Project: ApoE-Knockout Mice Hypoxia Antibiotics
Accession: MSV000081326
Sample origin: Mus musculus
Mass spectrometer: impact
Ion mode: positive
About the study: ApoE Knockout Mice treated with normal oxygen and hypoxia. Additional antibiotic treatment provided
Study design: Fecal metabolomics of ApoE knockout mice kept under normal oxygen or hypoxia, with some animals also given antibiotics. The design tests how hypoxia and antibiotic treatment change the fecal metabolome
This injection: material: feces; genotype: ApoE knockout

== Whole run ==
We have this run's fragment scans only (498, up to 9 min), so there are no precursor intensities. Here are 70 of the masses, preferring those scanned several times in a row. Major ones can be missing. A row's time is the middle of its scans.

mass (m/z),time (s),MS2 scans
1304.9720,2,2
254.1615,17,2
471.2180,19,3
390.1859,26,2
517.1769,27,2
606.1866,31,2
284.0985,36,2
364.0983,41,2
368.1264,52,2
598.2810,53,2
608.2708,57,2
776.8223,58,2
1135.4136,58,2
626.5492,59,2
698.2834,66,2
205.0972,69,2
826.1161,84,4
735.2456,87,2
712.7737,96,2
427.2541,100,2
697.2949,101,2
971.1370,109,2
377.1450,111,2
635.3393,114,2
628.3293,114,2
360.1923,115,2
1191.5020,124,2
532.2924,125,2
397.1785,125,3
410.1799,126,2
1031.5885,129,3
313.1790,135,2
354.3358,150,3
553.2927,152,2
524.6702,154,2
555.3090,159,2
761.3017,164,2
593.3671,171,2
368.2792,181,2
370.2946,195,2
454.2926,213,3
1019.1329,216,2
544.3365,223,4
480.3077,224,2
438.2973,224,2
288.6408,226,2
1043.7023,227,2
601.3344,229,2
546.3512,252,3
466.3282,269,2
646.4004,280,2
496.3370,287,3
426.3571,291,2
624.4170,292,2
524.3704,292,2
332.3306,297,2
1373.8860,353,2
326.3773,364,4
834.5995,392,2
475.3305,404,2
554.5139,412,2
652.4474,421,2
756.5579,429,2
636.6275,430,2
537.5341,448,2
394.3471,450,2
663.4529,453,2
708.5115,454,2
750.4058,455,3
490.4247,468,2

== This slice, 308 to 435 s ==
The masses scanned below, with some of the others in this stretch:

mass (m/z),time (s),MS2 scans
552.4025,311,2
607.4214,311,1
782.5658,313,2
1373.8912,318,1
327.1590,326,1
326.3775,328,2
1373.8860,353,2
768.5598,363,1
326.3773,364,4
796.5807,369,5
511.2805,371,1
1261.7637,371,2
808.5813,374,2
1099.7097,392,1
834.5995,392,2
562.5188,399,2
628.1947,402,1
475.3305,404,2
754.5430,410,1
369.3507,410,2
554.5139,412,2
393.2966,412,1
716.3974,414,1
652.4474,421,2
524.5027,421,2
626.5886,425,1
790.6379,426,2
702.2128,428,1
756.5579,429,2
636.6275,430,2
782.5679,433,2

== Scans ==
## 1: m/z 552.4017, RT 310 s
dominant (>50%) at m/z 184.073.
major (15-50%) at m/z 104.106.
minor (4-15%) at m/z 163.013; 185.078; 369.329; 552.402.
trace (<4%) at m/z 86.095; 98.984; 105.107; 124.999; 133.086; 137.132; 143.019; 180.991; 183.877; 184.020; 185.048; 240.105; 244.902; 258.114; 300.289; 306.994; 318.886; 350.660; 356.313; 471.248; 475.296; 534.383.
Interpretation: Peaks explained: 184.073 C5H15NO4P+, 104.106 C5H14NO+. LPC 20:0, C28H58NO7P, [M+H]+; lysophosphatidylcholine by its class-specific fragments. The spectrum gives chain length, not branching or attachment site.

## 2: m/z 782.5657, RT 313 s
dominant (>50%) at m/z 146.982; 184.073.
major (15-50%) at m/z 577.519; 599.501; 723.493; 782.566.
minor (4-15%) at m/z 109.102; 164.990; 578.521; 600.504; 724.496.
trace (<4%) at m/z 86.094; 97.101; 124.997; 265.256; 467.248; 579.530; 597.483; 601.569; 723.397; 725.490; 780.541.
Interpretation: Assigned product ions: 723.493 C39H73NaO8P+, 146.982 C2H5NaO4P+. Composition C42H82NNaO8P+; not identified further. Estimated probability 1.00. Class: Glycerophospholipids.

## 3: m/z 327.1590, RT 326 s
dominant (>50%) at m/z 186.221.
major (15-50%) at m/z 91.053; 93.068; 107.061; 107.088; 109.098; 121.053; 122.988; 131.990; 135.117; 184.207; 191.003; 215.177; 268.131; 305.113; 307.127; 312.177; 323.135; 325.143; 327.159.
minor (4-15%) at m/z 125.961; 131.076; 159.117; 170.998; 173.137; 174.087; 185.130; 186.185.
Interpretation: Small ions: 159.117 C12H15+.

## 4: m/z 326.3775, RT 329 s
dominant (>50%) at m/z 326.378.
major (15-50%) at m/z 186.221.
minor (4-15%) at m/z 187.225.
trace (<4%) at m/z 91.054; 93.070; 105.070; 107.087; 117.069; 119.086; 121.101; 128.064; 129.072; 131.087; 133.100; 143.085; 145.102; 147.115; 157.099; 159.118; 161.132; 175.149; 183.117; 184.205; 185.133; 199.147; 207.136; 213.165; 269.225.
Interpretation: Tentatively Didecyl-dimethylammonium, CCCCCCCCCC[N+](C)(C)CCCCCCCCCC or a related isomer (C22H48N, [M]+). Estimated probability 0.58.

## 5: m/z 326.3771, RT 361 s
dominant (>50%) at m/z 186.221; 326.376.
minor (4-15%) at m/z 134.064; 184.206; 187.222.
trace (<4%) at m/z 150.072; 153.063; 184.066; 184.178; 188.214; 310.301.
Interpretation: Tentatively Didecyl-dimethylammonium, CCCCCCCCCC[N+](C)(C)CCCCCCCCCC or a related isomer (C22H48N, [M]+). Estimated probability 0.52. Class: Organonitrogen compounds. This scan alone may not settle the call.

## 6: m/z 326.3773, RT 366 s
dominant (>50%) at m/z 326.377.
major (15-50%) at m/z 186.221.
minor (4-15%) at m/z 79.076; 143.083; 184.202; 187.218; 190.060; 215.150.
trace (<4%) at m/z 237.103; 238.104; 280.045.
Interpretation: Tentatively Didecyl-dimethylammonium, CCCCCCCCCC[N+](C)(C)CCCCCCCCCC or a related isomer (C22H48N, [M]+). Estimated probability 0.59. Class: Organonitrogen compounds.

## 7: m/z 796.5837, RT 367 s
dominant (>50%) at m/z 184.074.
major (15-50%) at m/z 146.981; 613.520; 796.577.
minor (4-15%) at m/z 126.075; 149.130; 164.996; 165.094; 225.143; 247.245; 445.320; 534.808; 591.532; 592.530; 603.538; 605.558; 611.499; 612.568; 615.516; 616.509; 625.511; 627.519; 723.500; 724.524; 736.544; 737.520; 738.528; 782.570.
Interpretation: Fragment formulas: 613.520 C40H69O4+, 591.532 C38H71O4+, 184.074 C5H15NO4P+. Best ion formula, uncertain: C45H83NO8P+.

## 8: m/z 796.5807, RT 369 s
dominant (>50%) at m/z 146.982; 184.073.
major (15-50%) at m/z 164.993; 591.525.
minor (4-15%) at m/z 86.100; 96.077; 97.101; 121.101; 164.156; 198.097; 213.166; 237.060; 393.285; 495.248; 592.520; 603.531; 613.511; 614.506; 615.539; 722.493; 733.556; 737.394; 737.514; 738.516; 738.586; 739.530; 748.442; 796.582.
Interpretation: Best ion formula, uncertain: C45H83NO8P+.

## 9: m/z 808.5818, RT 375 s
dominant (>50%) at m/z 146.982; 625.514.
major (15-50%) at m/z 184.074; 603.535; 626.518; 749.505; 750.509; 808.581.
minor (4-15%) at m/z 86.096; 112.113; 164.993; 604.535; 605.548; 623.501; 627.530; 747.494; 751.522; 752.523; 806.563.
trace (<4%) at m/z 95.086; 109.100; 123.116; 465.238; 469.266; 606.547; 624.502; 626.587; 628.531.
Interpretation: Fragments: 749.505 C41H75NaO8P+, 146.982 C2H5NaO4P+. Composition C44H84NNaO8P+; not identified further. Estimated probability 0.95.

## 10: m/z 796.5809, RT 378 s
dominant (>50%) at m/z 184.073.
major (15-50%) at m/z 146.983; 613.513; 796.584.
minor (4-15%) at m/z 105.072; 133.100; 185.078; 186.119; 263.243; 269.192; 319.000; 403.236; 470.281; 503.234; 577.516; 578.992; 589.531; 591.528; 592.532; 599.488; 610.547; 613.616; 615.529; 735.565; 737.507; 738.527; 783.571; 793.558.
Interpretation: Fragments: 592.532 C37H70NO4+, 184.073 C5H15NO4P+, 146.983 C4H4O4P+. Best ion formula, uncertain: C45H83NO8P+.

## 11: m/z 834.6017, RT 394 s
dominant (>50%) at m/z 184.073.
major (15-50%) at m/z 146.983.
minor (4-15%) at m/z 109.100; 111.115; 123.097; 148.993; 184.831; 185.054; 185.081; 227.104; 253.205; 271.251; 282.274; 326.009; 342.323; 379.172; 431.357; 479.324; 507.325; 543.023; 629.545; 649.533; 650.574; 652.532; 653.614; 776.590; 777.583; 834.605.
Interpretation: Assigned product ions: 650.574 C40H76NO5+, 507.325 C29H48O5P+, 227.104 C8H20O5P+, 184.073 C5H15NO4P+, 146.983 C4H4O4P+, 109.100 C8H13+. Probably PC 40:6, C48H84NO8P, as [M+H]+. Estimated probability 0.76.

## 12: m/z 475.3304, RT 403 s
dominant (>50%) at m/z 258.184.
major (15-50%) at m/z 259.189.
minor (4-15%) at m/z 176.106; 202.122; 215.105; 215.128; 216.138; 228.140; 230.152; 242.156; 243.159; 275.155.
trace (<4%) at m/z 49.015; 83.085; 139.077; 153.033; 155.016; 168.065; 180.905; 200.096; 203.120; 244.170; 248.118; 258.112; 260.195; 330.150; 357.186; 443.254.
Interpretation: Best ion formula, uncertain: C31H43N2O2+. This scan alone may not settle the call. Estimated probability 0.74.

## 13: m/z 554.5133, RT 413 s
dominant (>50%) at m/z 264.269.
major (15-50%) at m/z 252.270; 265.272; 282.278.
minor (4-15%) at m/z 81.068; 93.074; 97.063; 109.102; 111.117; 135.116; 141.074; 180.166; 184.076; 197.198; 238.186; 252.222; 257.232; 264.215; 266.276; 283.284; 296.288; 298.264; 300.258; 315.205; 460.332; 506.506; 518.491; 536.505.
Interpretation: Fragment formulas: 282.278 C18H36NO+, 264.269 C18H34N+, 111.117 C8H15+. Probably Cer 34:1;O3, C34H67NO4, as [M+H]+. Estimated probability 0.76.

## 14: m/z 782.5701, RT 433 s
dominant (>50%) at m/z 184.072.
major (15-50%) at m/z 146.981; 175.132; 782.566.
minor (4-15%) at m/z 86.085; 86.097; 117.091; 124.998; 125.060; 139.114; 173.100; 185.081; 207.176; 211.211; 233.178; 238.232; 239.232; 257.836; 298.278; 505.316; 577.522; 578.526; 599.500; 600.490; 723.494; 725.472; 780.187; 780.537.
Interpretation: Fragments: 184.072 C5H15NO4P+, 175.132 C9H19O3+. Likely formula C44H80NO8P ([M+H]+, ion C44H81NO8P+). Estimated probability 0.76. Class: Glycerophospholipids.

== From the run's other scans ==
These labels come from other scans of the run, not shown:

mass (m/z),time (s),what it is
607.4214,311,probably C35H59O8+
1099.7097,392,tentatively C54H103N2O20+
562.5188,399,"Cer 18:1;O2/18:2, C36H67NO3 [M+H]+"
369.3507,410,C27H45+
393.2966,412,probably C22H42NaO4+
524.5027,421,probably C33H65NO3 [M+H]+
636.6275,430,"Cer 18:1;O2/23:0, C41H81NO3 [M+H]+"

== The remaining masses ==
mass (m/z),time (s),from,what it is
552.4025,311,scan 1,"LPC 20:0, C28H58NO7P [M+H]+"
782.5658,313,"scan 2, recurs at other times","C42H82NNaO8P+ (perhaps background, or a peak's tail)"
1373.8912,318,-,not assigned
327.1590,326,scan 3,not assigned
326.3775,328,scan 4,"tentatively Didecyl-dimethylammonium or an isomer, C22H48N [M]+, usually a lab contaminant"
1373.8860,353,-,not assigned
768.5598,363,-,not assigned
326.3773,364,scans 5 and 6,"tentatively Didecyl-dimethylammonium or an isomer, C22H48N [M]+, usually a lab contaminant"
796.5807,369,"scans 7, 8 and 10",tentatively C45H83NO8P+
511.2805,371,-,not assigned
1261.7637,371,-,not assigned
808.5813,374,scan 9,C44H84NNaO8P+
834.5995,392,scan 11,"likely PC 40:6, C48H84NO8P [M+H]+"
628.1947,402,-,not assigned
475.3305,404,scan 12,tentatively C31H43N2O2+
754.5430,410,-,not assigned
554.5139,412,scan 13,"likely Cer 34:1;O3, C34H67NO4 [M+H]+"
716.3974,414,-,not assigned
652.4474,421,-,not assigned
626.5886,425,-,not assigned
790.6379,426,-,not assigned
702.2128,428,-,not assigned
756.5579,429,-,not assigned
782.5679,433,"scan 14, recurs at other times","probably C44H80NO8P [M+H]+ (perhaps background, or a peak's tail)"